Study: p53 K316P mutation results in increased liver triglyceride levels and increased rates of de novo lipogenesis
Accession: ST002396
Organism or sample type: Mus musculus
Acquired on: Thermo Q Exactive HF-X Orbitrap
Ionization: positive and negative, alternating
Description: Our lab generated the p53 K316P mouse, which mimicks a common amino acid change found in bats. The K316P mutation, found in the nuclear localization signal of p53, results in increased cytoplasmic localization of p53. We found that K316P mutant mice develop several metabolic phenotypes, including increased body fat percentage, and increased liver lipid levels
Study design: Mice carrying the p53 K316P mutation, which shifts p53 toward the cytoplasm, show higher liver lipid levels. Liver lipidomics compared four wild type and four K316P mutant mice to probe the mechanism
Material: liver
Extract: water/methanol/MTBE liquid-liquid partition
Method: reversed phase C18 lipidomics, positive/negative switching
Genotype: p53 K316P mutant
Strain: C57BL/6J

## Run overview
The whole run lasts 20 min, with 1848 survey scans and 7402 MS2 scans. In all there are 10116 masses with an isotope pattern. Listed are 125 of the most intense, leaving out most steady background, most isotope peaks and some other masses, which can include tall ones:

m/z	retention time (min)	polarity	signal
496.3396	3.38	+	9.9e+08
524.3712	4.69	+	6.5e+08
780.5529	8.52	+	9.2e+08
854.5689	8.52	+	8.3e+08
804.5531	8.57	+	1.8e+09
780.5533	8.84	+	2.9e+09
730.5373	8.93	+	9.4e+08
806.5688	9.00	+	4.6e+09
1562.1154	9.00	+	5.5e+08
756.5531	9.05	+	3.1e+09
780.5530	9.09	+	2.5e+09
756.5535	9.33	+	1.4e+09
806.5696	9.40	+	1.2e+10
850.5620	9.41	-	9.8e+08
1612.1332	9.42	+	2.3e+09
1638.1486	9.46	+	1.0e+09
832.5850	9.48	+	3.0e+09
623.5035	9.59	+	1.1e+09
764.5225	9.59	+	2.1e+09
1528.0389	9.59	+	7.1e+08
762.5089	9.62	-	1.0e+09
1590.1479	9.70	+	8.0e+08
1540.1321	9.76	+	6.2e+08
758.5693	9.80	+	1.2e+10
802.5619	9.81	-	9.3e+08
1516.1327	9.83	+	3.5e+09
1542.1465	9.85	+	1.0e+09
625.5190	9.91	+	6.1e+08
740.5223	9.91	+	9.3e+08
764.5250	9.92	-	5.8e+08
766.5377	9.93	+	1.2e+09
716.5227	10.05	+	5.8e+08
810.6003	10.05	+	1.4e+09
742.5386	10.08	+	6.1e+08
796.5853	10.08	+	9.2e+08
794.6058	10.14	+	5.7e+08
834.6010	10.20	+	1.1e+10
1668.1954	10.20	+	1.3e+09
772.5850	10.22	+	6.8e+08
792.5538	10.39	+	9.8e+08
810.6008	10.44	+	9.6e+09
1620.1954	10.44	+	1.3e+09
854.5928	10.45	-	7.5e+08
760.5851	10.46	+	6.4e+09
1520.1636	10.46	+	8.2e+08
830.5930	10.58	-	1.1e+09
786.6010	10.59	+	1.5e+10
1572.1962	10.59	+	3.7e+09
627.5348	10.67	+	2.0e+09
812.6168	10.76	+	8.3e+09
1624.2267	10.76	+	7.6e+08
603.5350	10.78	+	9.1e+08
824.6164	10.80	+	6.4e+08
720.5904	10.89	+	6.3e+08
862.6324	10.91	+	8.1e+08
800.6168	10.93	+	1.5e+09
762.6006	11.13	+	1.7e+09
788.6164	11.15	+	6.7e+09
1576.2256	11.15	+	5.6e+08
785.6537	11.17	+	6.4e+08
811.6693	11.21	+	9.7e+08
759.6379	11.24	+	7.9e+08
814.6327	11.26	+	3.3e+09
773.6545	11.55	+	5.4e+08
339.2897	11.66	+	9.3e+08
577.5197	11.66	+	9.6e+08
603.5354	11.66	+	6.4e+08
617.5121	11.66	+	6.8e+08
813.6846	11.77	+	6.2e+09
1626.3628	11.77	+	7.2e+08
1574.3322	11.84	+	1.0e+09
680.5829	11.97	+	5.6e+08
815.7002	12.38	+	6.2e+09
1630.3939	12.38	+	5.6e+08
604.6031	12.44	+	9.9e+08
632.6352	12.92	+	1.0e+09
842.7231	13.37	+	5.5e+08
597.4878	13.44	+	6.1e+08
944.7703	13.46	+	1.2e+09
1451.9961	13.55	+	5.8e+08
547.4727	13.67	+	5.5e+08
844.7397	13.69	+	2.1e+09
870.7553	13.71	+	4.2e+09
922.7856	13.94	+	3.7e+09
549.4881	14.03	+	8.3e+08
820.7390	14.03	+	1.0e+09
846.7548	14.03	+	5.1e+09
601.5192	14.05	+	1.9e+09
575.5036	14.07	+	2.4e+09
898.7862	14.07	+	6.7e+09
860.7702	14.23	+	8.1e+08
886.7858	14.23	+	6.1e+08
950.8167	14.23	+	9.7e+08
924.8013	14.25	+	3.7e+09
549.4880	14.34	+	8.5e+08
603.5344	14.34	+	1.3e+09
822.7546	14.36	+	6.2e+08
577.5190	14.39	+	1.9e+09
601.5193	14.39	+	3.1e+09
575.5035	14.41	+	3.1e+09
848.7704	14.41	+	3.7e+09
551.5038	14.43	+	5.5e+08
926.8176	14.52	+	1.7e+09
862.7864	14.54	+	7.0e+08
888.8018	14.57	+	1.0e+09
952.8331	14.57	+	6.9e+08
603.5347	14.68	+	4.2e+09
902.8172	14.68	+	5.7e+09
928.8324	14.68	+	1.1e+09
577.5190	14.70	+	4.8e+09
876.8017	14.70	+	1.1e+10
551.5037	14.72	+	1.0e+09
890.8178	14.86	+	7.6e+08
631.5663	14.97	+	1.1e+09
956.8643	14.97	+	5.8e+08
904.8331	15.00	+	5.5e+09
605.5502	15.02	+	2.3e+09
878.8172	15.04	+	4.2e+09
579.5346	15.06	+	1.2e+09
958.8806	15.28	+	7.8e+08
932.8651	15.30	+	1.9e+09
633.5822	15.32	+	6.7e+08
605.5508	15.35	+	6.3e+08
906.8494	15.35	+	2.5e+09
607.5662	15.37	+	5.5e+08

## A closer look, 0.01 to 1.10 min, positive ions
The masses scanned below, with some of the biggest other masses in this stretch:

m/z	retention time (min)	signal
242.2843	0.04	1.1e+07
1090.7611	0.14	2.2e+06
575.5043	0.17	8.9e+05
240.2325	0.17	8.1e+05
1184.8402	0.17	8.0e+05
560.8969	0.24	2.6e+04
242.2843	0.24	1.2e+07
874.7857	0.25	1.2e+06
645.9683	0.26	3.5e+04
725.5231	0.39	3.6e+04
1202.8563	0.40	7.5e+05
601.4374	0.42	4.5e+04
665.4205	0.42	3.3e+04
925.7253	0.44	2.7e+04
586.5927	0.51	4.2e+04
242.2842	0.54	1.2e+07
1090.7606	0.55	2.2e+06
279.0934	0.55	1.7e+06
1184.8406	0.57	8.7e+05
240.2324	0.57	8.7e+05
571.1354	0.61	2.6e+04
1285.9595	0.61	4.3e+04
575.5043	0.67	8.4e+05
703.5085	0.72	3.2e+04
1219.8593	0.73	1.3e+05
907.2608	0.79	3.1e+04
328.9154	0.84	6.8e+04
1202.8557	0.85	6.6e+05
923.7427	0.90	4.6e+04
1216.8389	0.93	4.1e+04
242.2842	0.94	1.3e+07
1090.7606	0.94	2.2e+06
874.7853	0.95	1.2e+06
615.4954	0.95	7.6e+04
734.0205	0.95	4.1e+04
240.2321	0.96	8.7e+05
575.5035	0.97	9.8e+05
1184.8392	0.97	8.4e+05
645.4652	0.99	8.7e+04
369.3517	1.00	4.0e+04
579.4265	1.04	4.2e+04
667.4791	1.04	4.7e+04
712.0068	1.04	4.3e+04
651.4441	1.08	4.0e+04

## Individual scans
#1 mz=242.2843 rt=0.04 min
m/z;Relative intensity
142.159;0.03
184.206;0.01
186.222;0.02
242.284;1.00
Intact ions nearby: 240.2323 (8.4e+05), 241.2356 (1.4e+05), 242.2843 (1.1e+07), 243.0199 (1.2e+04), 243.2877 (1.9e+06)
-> [M]+ of C16H36N, probably Tetrabutylammonium, CCCC[N+](CCCC)(CCCC)CCCC. Confidence 0.87. Likely class: Organonitrogen compounds.
Peaks:
  242.284: C16H36N+ (precursor)
  186.222: C12H28N+ (loss of C4H8)
  184.206: C12H26N+ (loss of C4H10)
  142.159: C9H20N+ (loss of C7H16)
Structure candidates for C16H36N [M]+, most likely first:
  Tetrabutylammonium, CCCC[N+](CCCC)(CCCC)CCCC (87%)
  not listed (13%)

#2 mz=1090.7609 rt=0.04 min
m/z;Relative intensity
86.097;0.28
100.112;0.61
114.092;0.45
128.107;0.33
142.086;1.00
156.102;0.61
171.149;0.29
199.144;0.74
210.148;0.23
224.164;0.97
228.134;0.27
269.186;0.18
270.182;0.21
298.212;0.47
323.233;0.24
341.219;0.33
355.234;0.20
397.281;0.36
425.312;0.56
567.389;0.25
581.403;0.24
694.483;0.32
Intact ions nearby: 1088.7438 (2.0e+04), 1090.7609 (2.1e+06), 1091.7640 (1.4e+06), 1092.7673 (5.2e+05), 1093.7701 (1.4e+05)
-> Ion C55H100N11O11+, likely [M+H]+ of C55H99N11O11; structure open. Confidence 0.78.
Peaks:
  323.233: C18H31N2O3+
  270.182: C13H24N3O3+
  269.186: C14H25N2O3+
  228.134: C8H16N6O2+•
  224.164: C11H20N4O+•
  210.148: C10H18N4O+•
  199.144: C10H19N2O2+
  171.149: C9H19N2O+
  156.102: C8H14NO2+
  142.086: C7H12NO2+
  128.107: C7H14NO+
  114.092: C6H12NO+
  100.112: C6H14N+
  86.097: C5H12N+
Structure candidates for C55H99N11O11 [M+H]+, most likely first:
  CCC1NC(=O)CN(C)C(=O)C(C(C)C)N(C)C(=O)C(CC(C)C)N(C)C(=O)C(CC(C)C)N(C)C(=O)C(C)NC(=O)C(C)NC(=O)C(CC(C)C)N(C)C(=O)C(C(C)C)NC(=O)C(CC(C)C)N(C)C(=O)CN(C)C1=O (17%)
  not listed (83%)

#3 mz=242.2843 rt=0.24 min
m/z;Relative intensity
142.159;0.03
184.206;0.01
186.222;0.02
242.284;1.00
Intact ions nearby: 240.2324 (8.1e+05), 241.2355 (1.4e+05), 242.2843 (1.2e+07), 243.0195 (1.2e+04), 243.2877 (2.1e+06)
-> [M]+ of C16H36N, probably Tetrabutylammonium, CCCC[N+](CCCC)(CCCC)CCCC. Confidence 0.87. Likely class: Organonitrogen compounds.
Peaks:
  242.284: C16H36N+ (precursor)
  186.222: C12H28N+ (loss of C4H8)
  184.206: C12H26N+ (loss of C4H10)
  142.159: C9H20N+ (loss of C7H16)
Structure candidates for C16H36N [M]+, most likely first:
  Tetrabutylammonium, CCCC[N+](CCCC)(CCCC)CCCC (87%)
  not listed (13%)

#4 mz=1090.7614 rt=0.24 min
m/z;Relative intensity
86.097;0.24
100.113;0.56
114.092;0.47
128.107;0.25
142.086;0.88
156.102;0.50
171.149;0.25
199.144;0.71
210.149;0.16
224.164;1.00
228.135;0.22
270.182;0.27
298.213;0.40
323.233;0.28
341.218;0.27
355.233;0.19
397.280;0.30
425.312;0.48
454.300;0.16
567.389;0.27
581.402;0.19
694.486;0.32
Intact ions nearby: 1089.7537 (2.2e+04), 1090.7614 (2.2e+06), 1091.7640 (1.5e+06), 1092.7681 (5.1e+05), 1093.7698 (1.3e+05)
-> Ion C55H100N11O11+, likely [M+H]+ of C55H99N11O11; structure open. Confidence 0.78.
Peaks:
  454.300: C17H40N7O7+
  298.213: C15H28N3O3+
  270.182: C13H24N3O3+
  228.135: C10H18N3O3+
  210.149: C12H20NO2+
  199.144: C10H19N2O2+
  171.149: C9H19N2O+
  156.102: C8H14NO2+
  142.086: C7H12NO2+
  128.107: C7H14NO+
  114.092: C6H12NO+
  100.113: C6H14N+
  86.097: C5H12N+
Structure candidates for C55H99N11O11 [M+H]+, most likely first:
  CCC1NC(=O)CN(C)C(=O)C(C(C)C)N(C)C(=O)C(CC(C)C)N(C)C(=O)C(CC(C)C)N(C)C(=O)C(C)NC(=O)C(C)NC(=O)C(CC(C)C)N(C)C(=O)C(C(C)C)NC(=O)C(CC(C)C)N(C)C(=O)CN(C)C1=O (17%)
  not listed (83%)

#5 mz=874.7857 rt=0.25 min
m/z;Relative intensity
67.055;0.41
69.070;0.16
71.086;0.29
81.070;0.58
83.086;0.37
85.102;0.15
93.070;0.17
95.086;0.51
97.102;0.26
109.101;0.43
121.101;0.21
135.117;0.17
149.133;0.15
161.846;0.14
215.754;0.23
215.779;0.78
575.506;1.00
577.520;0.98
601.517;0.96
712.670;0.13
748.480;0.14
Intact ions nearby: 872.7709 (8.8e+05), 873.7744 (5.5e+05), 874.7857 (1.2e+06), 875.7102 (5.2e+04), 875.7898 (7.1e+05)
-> Level 3: TG 52:3 | C55H100O6 | [M+NH4]+.
Peaks:
  577.520: C37H69O4+
  575.506: C37H67O4+
  149.133: C11H17+
  135.117: C10H15+
  121.101: C9H13+
  109.101: C8H13+
  97.102: C7H13+
  95.086: C7H11+
  93.070: C7H9+
  85.102: C6H13+
  83.086: C6H11+
  81.070: C6H9+
  71.086: C5H11+
  69.070: C5H9+
  67.055: C5H7+

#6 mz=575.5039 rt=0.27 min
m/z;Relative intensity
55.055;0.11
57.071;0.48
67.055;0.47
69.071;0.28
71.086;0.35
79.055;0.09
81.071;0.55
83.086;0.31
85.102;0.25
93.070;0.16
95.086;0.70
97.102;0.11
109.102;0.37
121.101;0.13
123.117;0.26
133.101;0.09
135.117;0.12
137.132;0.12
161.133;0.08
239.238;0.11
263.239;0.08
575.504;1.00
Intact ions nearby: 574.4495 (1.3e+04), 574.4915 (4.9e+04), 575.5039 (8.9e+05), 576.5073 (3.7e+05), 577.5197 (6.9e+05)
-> Ion formula C37H67O4+; adduct and structure open. Confidence 1.00. Likely class: Glycerolipids.
Peaks:
  575.504: C37H67O4+ (precursor)
  263.239: C18H31O+
  239.238: C16H31O+
  161.133: C12H17+
  137.132: C10H17+
  135.117: C10H15+
  133.101: C10H13+
  123.117: C9H15+
  121.101: C9H13+
  109.102: C8H13+
  97.102: C7H13+
  95.086: C7H11+
  93.070: C7H9+
  85.102: C6H13+
  83.086: C6H11+
  81.071: C6H9+
  79.055: C6H7+
  71.086: C5H11+
  69.071: C5H9+
  67.055: C5H7+
  57.071: C4H9+
  55.055: C4H7+

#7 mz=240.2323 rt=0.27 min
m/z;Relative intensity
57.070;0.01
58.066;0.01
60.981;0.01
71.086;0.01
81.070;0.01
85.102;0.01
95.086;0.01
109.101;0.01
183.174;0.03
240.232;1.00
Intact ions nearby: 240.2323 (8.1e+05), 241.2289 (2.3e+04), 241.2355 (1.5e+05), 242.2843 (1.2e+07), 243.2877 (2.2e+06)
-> Ion formula C15H30NO+; adduct and structure open. Confidence 1.00.
Peaks:
  240.232: C15H30NO+ (precursor)
  183.174: C12H23O+ (loss of C3H7N)
  109.101: C8H13+ (loss of C7H17NO)
  95.086: C7H11+ (loss of C8H19NO)
  85.102: C6H13+ (loss of C9H17NO)
  81.070: C6H9+ (loss of C9H21NO)
  71.086: C5H11+ (loss of C10H19NO)
  58.066: C3H8N+ (loss of C12H22O)
  57.070: C4H9+ (loss of C11H21NO)
Structure candidates, most likely first:
  Lauric isopropanolamide, CCCCCCCCCCCC(=O)NCC(C)O as [M+H-H2O]+ (15%)
  N-cyclopropyldodecanamide, CCCCCCCCCCCC(=O)NC1CC1 as [M+H]+ (4%)
  N-(3-hydroxypropyl)dodecanamide, CCCCCCCCCCCC(=O)NCCCO as [M+H-H2O]+ (4%)
  not listed (77%)

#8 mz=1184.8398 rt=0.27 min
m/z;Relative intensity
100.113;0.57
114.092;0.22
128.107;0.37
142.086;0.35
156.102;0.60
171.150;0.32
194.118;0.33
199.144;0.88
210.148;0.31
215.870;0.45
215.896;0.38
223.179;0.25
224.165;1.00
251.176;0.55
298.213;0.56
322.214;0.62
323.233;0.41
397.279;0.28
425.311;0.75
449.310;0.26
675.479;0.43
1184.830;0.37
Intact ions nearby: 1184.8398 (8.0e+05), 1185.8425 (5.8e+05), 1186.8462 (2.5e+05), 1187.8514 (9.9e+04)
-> [M+H]+ of C62H109N11O11; a weak lead is CC=CCC(C)C=C1C(=O)NC(CC)C(=O)N(C)CC(=O)N(C)C(CC(C)C)C(=O)NC(C(C)C)C(=O)N(C)C(CC(C)C)C(=O)NC(C)C(=O)NC(C)C(=O)N(C)C(CC(C)C)C(=O)N(C)C(CC(C)C)C(=O)N(C)C(C(C)C)C(=O)N1C or something close to it. Confidence 0.52.
Peaks:
  1184.830: C62H110N11O11+ (precursor)
  322.214: C17H28N3O3+
  298.213: C15H28N3O3+
  251.176: C14H23N2O2+
  224.165: C13H22NO2+
  210.148: C10H18N4O+•
  199.144: C10H19N2O2+
  194.118: C11H16NO2+
  171.150: C9H19N2O+
  156.102: C8H14NO2+
  142.086: C7H12NO2+
  128.107: C7H14NO+
  114.092: C6H12NO+
  100.113: C6H14N+
Structure candidates, most likely first:
  CC=CCC(C)C=C1C(=O)NC(CC)C(=O)N(C)CC(=O)N(C)C(CC(C)C)C(=O)NC(C(C)C)C(=O)N(C)C(CC(C)C)C(=O)NC(C)C(=O)NC(C)C(=O)N(C)C(CC(C)C)C(=O)N(C)C(CC(C)C)C(=O)N(C)C(C(C)C)C(=O)N1C as [M+H]+ (21%)
  CC=CCC(C)C1CC(C)C2C(=O)N(C)C1C(=O)NC(CC)C(=O)N(C)CC(=O)N(C)C(CC(C)C)C(=O)NC(C(C)C)C(=O)N(C)C(CC(C)C)C(=O)NC(C)C(=O)NC(C)C(=O)N(C)C(CC(C)C)C(=O)N(C)C(CC(C)C)C(=O)N2C as [M+H]+ (5%)
  Isocyclosporin A, CC=CCC(C)C1OC(=O)C(C(C)C)N(C)C(=O)C(CC(C)C)N(C)C(=O)C(CC(C)C)N(C)C(=O)C(C)NC(=O)C(C)NC(=O)C(CC(C)C)N(C)C(=O)C(C(C)C)NC(=O)C(CC(C)C)N(C)C(=O)CN(C)C(=O)C(CC)NC(=O)C1NC as [M+H-H2O]+ (3%)
  not listed (71%)

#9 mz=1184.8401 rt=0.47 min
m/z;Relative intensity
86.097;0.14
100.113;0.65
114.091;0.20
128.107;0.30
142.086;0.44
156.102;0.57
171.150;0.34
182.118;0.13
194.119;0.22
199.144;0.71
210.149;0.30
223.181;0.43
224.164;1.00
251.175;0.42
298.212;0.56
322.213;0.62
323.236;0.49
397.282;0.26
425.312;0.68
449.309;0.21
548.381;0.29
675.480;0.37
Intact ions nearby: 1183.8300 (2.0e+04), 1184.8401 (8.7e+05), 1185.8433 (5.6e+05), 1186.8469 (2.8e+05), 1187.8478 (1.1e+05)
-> [M+H]+ of C62H109N11O11; a weak lead is CC=CCC(C)C=C1C(=O)NC(CC)C(=O)N(C)CC(=O)N(C)C(CC(C)C)C(=O)NC(C(C)C)C(=O)N(C)C(CC(C)C)C(=O)NC(C)C(=O)NC(C)C(=O)N(C)C(CC(C)C)C(=O)N(C)C(CC(C)C)C(=O)N(C)C(C(C)C)C(=O)N1C or something close to it. Confidence 0.52.
Peaks:
  323.236: C21H29N3+•
  322.213: C17H28N3O3+
  298.212: C13H26N6O2+•
  251.175: C14H23N2O2+
  224.164: C11H20N4O+•
  223.181: C13H23N2O+
  210.149: C12H20NO2+
  199.144: C10H19N2O2+
  194.119: C11H16NO2+
  182.118: C10H16NO2+
  171.150: C9H19N2O+
  156.102: C8H14NO2+
  142.086: C7H12NO2+
  128.107: C7H14NO+
  114.091: C6H12NO+
  100.113: C6H14N+
  86.097: C5H12N+
Structure candidates, most likely first:
  CC=CCC(C)C=C1C(=O)NC(CC)C(=O)N(C)CC(=O)N(C)C(CC(C)C)C(=O)NC(C(C)C)C(=O)N(C)C(CC(C)C)C(=O)NC(C)C(=O)NC(C)C(=O)N(C)C(CC(C)C)C(=O)N(C)C(CC(C)C)C(=O)N(C)C(C(C)C)C(=O)N1C as [M+H]+ (21%)
  CC=CCC(C)C1CC(C)C2C(=O)N(C)C1C(=O)NC(CC)C(=O)N(C)CC(=O)N(C)C(CC(C)C)C(=O)NC(C(C)C)C(=O)N(C)C(CC(C)C)C(=O)NC(C)C(=O)NC(C)C(=O)N(C)C(CC(C)C)C(=O)N(C)C(CC(C)C)C(=O)N2C as [M+H]+ (5%)
  Isocyclosporin A, CC=CCC(C)C1OC(=O)C(C(C)C)N(C)C(=O)C(CC(C)C)N(C)C(=O)C(CC(C)C)N(C)C(=O)C(C)NC(=O)C(C)NC(=O)C(CC(C)C)N(C)C(=O)C(C(C)C)NC(=O)C(CC(C)C)N(C)C(=O)CN(C)C(=O)C(CC)NC(=O)C1NC as [M+H-H2O]+ (3%)
  not listed (71%)

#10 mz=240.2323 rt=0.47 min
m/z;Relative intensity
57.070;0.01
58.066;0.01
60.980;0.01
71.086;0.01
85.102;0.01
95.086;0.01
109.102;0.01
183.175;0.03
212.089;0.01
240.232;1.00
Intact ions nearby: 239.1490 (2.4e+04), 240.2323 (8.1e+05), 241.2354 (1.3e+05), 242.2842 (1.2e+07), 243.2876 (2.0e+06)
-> Ion formula C15H30NO+; adduct and structure open. Confidence 1.00.
Peaks:
  240.232: C15H30NO+ (precursor)
  183.175: C12H23O+ (loss of C3H7N)
  109.102: C8H13+ (loss of C7H17NO)
  95.086: C7H11+ (loss of C8H19NO)
  85.102: C6H13+ (loss of C9H17NO)
  71.086: C5H11+ (loss of C10H19NO)
  58.066: C3H8N+ (loss of C12H22O)
  57.070: C4H9+ (loss of C11H21NO)

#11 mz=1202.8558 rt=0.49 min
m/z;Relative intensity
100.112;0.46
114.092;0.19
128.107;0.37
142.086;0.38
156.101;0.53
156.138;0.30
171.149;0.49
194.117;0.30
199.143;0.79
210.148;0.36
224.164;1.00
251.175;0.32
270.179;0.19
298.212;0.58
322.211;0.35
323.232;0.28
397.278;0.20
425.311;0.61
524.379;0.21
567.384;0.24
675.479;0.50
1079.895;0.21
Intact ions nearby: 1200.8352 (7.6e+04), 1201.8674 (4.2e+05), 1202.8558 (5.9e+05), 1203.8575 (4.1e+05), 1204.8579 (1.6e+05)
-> Small ions: 114.092 C6H12NO+, 100.112 C6H14N+. Formula: undetermined. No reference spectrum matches.

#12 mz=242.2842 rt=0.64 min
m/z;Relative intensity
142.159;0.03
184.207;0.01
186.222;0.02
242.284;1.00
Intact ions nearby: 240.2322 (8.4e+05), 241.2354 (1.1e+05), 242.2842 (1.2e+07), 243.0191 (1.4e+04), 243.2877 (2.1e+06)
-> [M]+ of C16H36N, probably Tetrabutylammonium, CCCC[N+](CCCC)(CCCC)CCCC. Confidence 0.87. Likely class: Organonitrogen compounds.
Peaks:
  242.284: C16H36N+ (precursor)
  186.222: C12H28N+ (loss of C4H8)
  184.207: C12H26N+ (loss of C4H10)
  142.159: C9H20N+ (loss of C7H16)
Structure candidates for C16H36N [M]+, most likely first:
  Tetrabutylammonium, CCCC[N+](CCCC)(CCCC)CCCC (87%)
  not listed (13%)

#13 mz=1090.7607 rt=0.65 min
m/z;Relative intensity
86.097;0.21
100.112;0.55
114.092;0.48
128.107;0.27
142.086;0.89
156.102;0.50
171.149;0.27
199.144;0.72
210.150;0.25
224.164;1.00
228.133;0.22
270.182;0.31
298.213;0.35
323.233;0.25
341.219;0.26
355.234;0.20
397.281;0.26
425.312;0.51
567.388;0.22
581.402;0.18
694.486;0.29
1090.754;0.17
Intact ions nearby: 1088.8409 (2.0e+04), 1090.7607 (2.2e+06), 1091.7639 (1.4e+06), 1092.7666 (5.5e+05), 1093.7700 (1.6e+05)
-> Ion C55H100N11O11+, likely [M+H]+ of C55H99N11O11; structure open. Confidence 0.78.
Peaks:
  1090.754: C55H100N11O11+ (precursor)
  323.233: C18H31N2O3+
  270.182: C13H24N3O3+
  210.150: C12H20NO2+
  199.144: C10H19N2O2+
  156.102: C8H14NO2+
  142.086: C7H12NO2+
  128.107: C7H14NO+
  114.092: C6H12NO+
  100.112: C6H14N+
  86.097: C5H12N+
Structure candidates for C55H99N11O11 [M+H]+, most likely first:
  CCC1NC(=O)CN(C)C(=O)C(C(C)C)N(C)C(=O)C(CC(C)C)N(C)C(=O)C(CC(C)C)N(C)C(=O)C(C)NC(=O)C(C)NC(=O)C(CC(C)C)N(C)C(=O)C(C(C)C)NC(=O)C(CC(C)C)N(C)C(=O)CN(C)C1=O (17%)
  not listed (83%)

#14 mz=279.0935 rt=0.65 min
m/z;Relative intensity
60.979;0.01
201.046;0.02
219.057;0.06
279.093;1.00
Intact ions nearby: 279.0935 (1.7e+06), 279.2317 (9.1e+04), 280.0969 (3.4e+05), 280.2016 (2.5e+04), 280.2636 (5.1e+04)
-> Ion formula C18H16OP+; adduct and structure open. This scan alone may not settle the call.

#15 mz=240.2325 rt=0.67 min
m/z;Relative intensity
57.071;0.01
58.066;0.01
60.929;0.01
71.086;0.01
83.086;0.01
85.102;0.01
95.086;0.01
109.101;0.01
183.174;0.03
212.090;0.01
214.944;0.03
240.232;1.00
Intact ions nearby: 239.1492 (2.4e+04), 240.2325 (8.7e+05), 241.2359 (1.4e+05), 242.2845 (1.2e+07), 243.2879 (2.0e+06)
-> Ion formula C15H30NO+; adduct and structure open. Confidence 1.00.
Peaks:
  240.232: C15H30NO+ (precursor)
  183.174: C12H23O+ (loss of C3H7N)
  109.101: C8H13+ (loss of C7H17NO)
  95.086: C7H11+ (loss of C8H19NO)
  85.102: C6H13+ (loss of C9H17NO)
  83.086: C6H11+ (loss of C9H19NO)
  71.086: C5H11+ (loss of C10H19NO)
  58.066: C3H8N+ (loss of C12H22O)
  57.071: C4H9+ (loss of C11H21NO)
Structure candidates, most likely first:
  Lauric isopropanolamide, CCCCCCCCCCCC(=O)NCC(C)O as [M+H-H2O]+ (15%)
  N-cyclopropyldodecanamide, CCCCCCCCCCCC(=O)NC1CC1 as [M+H]+ (4%)
  N-(3-hydroxypropyl)dodecanamide, CCCCCCCCCCCC(=O)NCCCO as [M+H-H2O]+ (4%)
  not listed (77%)

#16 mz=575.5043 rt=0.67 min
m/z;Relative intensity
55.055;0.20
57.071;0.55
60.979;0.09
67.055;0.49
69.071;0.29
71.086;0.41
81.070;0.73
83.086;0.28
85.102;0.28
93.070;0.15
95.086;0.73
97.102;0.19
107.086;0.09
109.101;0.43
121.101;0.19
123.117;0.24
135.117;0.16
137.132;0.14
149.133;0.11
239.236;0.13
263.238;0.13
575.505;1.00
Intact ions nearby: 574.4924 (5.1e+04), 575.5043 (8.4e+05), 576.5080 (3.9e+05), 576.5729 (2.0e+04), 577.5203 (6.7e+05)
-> Ion formula C37H67O4+; adduct and structure open. Confidence 1.00. Likely class: Glycerolipids.
Peaks:
  575.505: C37H67O4+ (precursor)
  263.238: C18H31O+
  149.133: C11H17+
  137.132: C10H17+
  135.117: C10H15+
  123.117: C9H15+
  121.101: C9H13+
  109.101: C8H13+
  107.086: C8H11+
  97.102: C7H13+
  95.086: C7H11+
  93.070: C7H9+
  85.102: C6H13+
  83.086: C6H11+
  81.070: C6H9+
  71.086: C5H11+
  69.071: C5H9+
  67.055: C5H7+
  57.071: C4H9+
  55.055: C4H7+

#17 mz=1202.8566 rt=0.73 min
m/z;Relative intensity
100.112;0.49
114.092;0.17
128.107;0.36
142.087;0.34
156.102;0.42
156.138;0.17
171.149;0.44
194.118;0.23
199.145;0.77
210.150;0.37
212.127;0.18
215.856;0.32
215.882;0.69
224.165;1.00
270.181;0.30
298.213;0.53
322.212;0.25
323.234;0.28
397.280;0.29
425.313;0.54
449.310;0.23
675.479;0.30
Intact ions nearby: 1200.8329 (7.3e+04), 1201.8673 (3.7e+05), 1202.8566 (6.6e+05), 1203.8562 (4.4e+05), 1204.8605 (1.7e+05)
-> Ion C62H112N11O12+, likely [M+H]+ of C62H111N11O12; structure open. Confidence 0.95. Likely class: Peptidomimetics.
Peaks:
  323.234: C18H31N2O3+
  298.213: C15H28N3O3+
  224.165: C13H22NO2+
  212.127: C7H14N7O+
  210.150: C12H20NO2+
  199.145: C10H19N2O2+
  194.118: C11H16NO2+
  156.138: C9H18NO+
  156.102: C8H14NO2+
  142.087: C7H12NO2+
  128.107: C7H14NO+
  114.092: C6H12NO+
  100.112: C6H14N+

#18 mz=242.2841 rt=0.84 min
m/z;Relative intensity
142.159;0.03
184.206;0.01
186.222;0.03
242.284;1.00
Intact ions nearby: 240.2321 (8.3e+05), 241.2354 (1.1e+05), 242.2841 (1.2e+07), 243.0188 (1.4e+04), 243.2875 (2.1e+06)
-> [M]+ of C16H36N, probably Tetrabutylammonium, CCCC[N+](CCCC)(CCCC)CCCC. Confidence 0.87. Likely class: Organonitrogen compounds.
Peaks:
  242.284: C16H36N+ (precursor)
  186.222: C12H28N+ (loss of C4H8)
  184.206: C12H26N+ (loss of C4H10)
  142.159: C9H20N+ (loss of C7H16)
Structure candidates for C16H36N [M]+, most likely first:
  Tetrabutylammonium, CCCC[N+](CCCC)(CCCC)CCCC (87%)
  not listed (13%)

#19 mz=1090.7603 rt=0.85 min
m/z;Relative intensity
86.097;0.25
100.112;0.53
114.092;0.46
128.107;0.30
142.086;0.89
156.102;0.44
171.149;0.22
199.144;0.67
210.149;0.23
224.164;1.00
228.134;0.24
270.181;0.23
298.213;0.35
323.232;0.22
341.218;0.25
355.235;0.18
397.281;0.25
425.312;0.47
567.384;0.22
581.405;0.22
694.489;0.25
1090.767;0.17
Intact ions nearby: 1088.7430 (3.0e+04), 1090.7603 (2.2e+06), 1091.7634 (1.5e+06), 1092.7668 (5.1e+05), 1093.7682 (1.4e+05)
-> Ion C55H100N11O11+, likely [M+H]+ of C55H99N11O11; structure open. Confidence 0.78.
Peaks:
  1090.767: C55H100N11O11+ (precursor)
  323.232: C14H27N8O+
  298.213: C15H28N3O3+
  270.181: C11H22N6O2+•
  228.134: C10H18N3O3+
  224.164: C11H20N4O+•
  210.149: C12H20NO2+
  199.144: C10H19N2O2+
  171.149: C9H19N2O+
  156.102: C8H14NO2+
  142.086: C7H12NO2+
  128.107: C7H14NO+
  114.092: C6H12NO+
  100.112: C6H14N+
  86.097: C5H12N+
Structure candidates for C55H99N11O11 [M+H]+, most likely first:
  CCC1NC(=O)CN(C)C(=O)C(C(C)C)N(C)C(=O)C(CC(C)C)N(C)C(=O)C(CC(C)C)N(C)C(=O)C(C)NC(=O)C(C)NC(=O)C(CC(C)C)N(C)C(=O)C(C(C)C)NC(=O)C(CC(C)C)N(C)C(=O)CN(C)C1=O (17%)
  not listed (83%)

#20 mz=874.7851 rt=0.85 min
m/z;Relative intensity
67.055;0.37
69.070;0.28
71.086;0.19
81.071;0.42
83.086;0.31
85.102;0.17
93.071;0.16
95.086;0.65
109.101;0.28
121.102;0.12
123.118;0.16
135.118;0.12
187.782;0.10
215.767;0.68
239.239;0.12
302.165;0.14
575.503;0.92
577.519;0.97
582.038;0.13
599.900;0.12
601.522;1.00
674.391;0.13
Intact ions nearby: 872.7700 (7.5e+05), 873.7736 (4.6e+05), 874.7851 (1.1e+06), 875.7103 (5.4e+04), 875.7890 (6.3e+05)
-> Lipid: TG 52:3 (C55H100O6, [M+NH4]+).
Peaks:
  601.522: C39H69O4+
  239.239: C16H31O+
  135.118: C10H15+
  123.118: C9H15+
  121.102: C9H13+
  109.101: C8H13+
  95.086: C7H11+
  93.071: C7H9+
  85.102: C6H13+
  83.086: C6H11+
  81.071: C6H9+
  71.086: C5H11+
  69.070: C5H9+
  67.055: C5H7+

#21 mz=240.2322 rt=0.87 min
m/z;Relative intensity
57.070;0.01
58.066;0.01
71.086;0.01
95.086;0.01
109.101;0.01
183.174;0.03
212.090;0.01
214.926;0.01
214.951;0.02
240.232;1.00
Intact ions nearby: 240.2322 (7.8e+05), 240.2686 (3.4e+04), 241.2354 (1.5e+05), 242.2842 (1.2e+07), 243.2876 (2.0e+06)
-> Ion formula C15H30NO+; adduct and structure open. Confidence 1.00.
Peaks:
  240.232: C15H30NO+ (precursor)
  183.174: C12H23O+ (loss of C3H7N)
  109.101: C8H13+ (loss of C7H17NO)
  95.086: C7H11+ (loss of C8H19NO)
  71.086: C5H11+ (loss of C10H19NO)
  58.066: C3H8N+ (loss of C12H22O)
  57.070: C4H9+ (loss of C11H21NO)
Structure candidates, most likely first:
  Lauric isopropanolamide, CCCCCCCCCCCC(=O)NCC(C)O as [M+H-H2O]+ (15%)
  N-cyclopropyldodecanamide, CCCCCCCCCCCC(=O)NC1CC1 as [M+H]+ (4%)
  N-(3-hydroxypropyl)dodecanamide, CCCCCCCCCCCC(=O)NCCCO as [M+H-H2O]+ (4%)
  not listed (77%)

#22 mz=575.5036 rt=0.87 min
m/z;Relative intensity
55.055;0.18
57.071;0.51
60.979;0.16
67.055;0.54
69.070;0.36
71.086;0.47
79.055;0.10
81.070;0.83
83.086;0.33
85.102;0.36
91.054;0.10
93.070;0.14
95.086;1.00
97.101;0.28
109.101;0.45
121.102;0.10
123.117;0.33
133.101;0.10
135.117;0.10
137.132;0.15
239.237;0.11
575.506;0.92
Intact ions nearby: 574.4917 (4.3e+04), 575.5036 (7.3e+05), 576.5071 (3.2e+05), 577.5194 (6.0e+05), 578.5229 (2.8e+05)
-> Ion formula C37H67O4+; adduct and structure open. Confidence 1.00. Likely class: Glycerolipids.
Peaks:
  575.506: C37H67O4+ (precursor)
  137.132: C10H17+
  135.117: C10H15+
  133.101: C10H13+
  123.117: C9H15+
  121.102: C9H13+
  109.101: C8H13+
  97.101: C7H13+
  95.086: C7H11+
  93.070: C7H9+
  91.054: C7H7+
  85.102: C6H13+
  83.086: C6H11+
  81.070: C6H9+
  79.055: C6H7+
  71.086: C5H11+
  69.070: C5H9+
  67.055: C5H7+
  57.071: C4H9+
  55.055: C4H7+

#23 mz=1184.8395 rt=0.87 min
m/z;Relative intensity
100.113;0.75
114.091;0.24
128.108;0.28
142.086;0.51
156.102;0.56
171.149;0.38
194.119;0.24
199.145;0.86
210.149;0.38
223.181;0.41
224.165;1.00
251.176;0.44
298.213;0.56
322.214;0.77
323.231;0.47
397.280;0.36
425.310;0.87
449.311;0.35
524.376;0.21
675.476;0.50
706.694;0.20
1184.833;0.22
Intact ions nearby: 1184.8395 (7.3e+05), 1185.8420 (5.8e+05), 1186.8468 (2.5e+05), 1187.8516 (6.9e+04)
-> [M+H]+ of C62H109N11O11; a weak lead is CC=CCC(C)C=C1C(=O)NC(CC)C(=O)N(C)CC(=O)N(C)C(CC(C)C)C(=O)NC(C(C)C)C(=O)N(C)C(CC(C)C)C(=O)NC(C)C(=O)NC(C)C(=O)N(C)C(CC(C)C)C(=O)N(C)C(CC(C)C)C(=O)N(C)C(C(C)C)C(=O)N1C or something close to it. Confidence 0.52.
Peaks:
  1184.833: C62H110N11O11+ (precursor)
  322.214: C17H28N3O3+
  298.213: C15H28N3O3+
  251.176: C14H23N2O2+
  224.165: C13H22NO2+
  223.181: C13H23N2O+
  210.149: C12H20NO2+
  199.145: C10H19N2O2+
  194.119: C11H16NO2+
  156.102: C8H14NO2+
  142.086: C7H12NO2+
  128.108: C7H14NO+
  114.091: C6H12NO+
  100.113: C6H14N+
Structure candidates, most likely first:
  CC=CCC(C)C=C1C(=O)NC(CC)C(=O)N(C)CC(=O)N(C)C(CC(C)C)C(=O)NC(C(C)C)C(=O)N(C)C(CC(C)C)C(=O)NC(C)C(=O)NC(C)C(=O)N(C)C(CC(C)C)C(=O)N(C)C(CC(C)C)C(=O)N(C)C(C(C)C)C(=O)N1C as [M+H]+ (21%)
  CC=CCC(C)C1CC(C)C2C(=O)N(C)C1C(=O)NC(CC)C(=O)N(C)CC(=O)N(C)C(CC(C)C)C(=O)NC(C(C)C)C(=O)N(C)C(CC(C)C)C(=O)NC(C)C(=O)NC(C)C(=O)N(C)C(CC(C)C)C(=O)N(C)C(CC(C)C)C(=O)N2C as [M+H]+ (5%)
  Isocyclosporin A, CC=CCC(C)C1OC(=O)C(C(C)C)N(C)C(=O)C(CC(C)C)N(C)C(=O)C(CC(C)C)N(C)C(=O)C(C)NC(=O)C(C)NC(=O)C(CC(C)C)N(C)C(=O)C(C(C)C)NC(=O)C(CC(C)C)N(C)C(=O)CN(C)C(=O)C(CC)NC(=O)C1NC as [M+H-H2O]+ (3%)
  not listed (71%)

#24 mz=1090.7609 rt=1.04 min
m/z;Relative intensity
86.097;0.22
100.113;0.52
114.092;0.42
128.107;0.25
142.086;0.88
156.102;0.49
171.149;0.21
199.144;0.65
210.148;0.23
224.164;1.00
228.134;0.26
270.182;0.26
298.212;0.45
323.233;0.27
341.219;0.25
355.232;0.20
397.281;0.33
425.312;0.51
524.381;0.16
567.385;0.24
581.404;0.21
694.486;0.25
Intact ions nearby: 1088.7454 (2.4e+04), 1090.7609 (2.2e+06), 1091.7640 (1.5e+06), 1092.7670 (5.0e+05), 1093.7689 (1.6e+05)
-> Ion C55H100N11O11+, likely [M+H]+ of C55H99N11O11; structure open. Confidence 0.78.
Peaks:
  298.212: C13H26N6O2+•
  270.182: C13H24N3O3+
  210.148: C10H18N4O+•
  199.144: C10H19N2O2+
  171.149: C9H19N2O+
  156.102: C8H14NO2+
  142.086: C7H12NO2+
  128.107: C7H14NO+
  114.092: C6H12NO+
  100.113: C6H14N+
  86.097: C5H12N+
Structure candidates for C55H99N11O11 [M+H]+, most likely first:
  CCC1NC(=O)CN(C)C(=O)C(C(C)C)N(C)C(=O)C(CC(C)C)N(C)C(=O)C(CC(C)C)N(C)C(=O)C(C)NC(=O)C(C)NC(=O)C(CC(C)C)N(C)C(=O)C(C(C)C)NC(=O)C(CC(C)C)N(C)C(=O)CN(C)C1=O (17%)
  not listed (83%)

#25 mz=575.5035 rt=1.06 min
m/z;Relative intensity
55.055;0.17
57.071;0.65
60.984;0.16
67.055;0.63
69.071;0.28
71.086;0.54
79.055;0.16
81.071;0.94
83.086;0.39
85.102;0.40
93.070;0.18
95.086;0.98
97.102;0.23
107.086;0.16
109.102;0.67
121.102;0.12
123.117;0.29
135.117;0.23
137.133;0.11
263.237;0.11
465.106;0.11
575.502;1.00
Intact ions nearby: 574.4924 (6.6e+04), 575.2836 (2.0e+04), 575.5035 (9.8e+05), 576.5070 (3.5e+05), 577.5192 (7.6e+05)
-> Ion formula C37H67O4+; adduct and structure open. Confidence 1.00. Likely class: Glycerolipids.
Peaks:
  575.502: C37H67O4+ (precursor)
  263.237: C18H31O+
  137.133: C10H17+
  135.117: C10H15+
  123.117: C9H15+
  121.102: C9H13+
  109.102: C8H13+
  107.086: C8H11+
  97.102: C7H13+
  95.086: C7H11+
  93.070: C7H9+
  85.102: C6H13+
  83.086: C6H11+
  81.071: C6H9+
  79.055: C6H7+
  71.086: C5H11+
  69.071: C5H9+
  67.055: C5H7+
  57.071: C4H9+
  55.055: C4H7+

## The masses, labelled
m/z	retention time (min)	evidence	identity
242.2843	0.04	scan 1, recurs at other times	likely Tetrabutylammonium, C16H36N [M]+, usually a lab contaminant (perhaps background, or a peak's tail)
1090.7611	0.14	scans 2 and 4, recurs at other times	probably C55H99N11O11 [M+H]+ (perhaps background, or a peak's tail)
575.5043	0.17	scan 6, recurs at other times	C37H67O4+ (perhaps background, or a peak's tail)
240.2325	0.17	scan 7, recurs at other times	C15H30NO+ (perhaps background, or a peak's tail)
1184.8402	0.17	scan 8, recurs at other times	tentatively CC=CCC(C)C=C1C(=O)NC(CC)C(=O)N(C)CC(=O)N(C)C(CC(C)C)C(=O)NC(C(C)C)C(=O)N(C)C(CC(C)C)C(=O)NC(C)C(=O)NC(C)C(=O)N(C)C(CC(C)C)C(=O)N(C)C(CC(C)C)C(=O)N(C)C(C(C)C)C(=O)N1C or an isomer, C62H109N11O11 [M+H]+ (perhaps background, or a peak's tail)
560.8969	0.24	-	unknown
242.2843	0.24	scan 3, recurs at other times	likely Tetrabutylammonium, C16H36N [M]+, usually a lab contaminant (perhaps background, or a peak's tail)
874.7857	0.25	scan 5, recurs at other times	TG 52:3, C55H100O6 [M+NH4]+ (perhaps background, or a peak's tail)
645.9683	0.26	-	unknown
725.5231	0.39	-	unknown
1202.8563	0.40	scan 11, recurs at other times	unknown (perhaps background, or a peak's tail)
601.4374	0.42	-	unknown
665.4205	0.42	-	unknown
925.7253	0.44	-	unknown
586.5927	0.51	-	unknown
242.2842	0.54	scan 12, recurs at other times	likely Tetrabutylammonium, C16H36N [M]+, usually a lab contaminant (perhaps background, or a peak's tail)
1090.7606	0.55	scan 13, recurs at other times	probably C55H99N11O11 [M+H]+ (perhaps background, or a peak's tail)
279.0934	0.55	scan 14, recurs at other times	probably C18H16OP+ (perhaps background, or a peak's tail)
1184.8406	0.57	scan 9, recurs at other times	tentatively CC=CCC(C)C=C1C(=O)NC(CC)C(=O)N(C)CC(=O)N(C)C(CC(C)C)C(=O)NC(C(C)C)C(=O)N(C)C(CC(C)C)C(=O)NC(C)C(=O)NC(C)C(=O)N(C)C(CC(C)C)C(=O)N(C)C(CC(C)C)C(=O)N(C)C(C(C)C)C(=O)N1C or an isomer, C62H109N11O11 [M+H]+ (perhaps background, or a peak's tail)
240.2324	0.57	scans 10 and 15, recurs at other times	C15H30NO+ (perhaps background, or a peak's tail)
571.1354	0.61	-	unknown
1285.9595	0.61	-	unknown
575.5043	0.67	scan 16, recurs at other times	C37H67O4+ (perhaps background, or a peak's tail)
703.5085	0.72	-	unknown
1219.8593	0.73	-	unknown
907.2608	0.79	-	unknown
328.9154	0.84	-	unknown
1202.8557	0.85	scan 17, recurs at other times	probably C62H111N11O12 [M+H]+ (perhaps background, or a peak's tail)
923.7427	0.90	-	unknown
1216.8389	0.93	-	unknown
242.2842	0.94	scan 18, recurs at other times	likely Tetrabutylammonium, C16H36N [M]+, usually a lab contaminant (perhaps background, or a peak's tail)
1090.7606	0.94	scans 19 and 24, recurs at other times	probably C55H99N11O11 [M+H]+ (perhaps background, or a peak's tail)
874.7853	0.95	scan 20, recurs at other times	TG 52:3, C55H100O6 [M+NH4]+ (perhaps background, or a peak's tail)
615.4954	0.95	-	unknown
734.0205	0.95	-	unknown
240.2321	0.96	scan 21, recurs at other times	C15H30NO+ (perhaps background, or a peak's tail)
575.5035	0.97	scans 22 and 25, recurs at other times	C37H67O4+ (perhaps background, or a peak's tail)
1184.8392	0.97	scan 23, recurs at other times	tentatively CC=CCC(C)C=C1C(=O)NC(CC)C(=O)N(C)CC(=O)N(C)C(CC(C)C)C(=O)NC(C(C)C)C(=O)N(C)C(CC(C)C)C(=O)NC(C)C(=O)NC(C)C(=O)N(C)C(CC(C)C)C(=O)N(C)C(CC(C)C)C(=O)N(C)C(C(C)C)C(=O)N1C or an isomer, C62H109N11O11 [M+H]+ (perhaps background, or a peak's tail)
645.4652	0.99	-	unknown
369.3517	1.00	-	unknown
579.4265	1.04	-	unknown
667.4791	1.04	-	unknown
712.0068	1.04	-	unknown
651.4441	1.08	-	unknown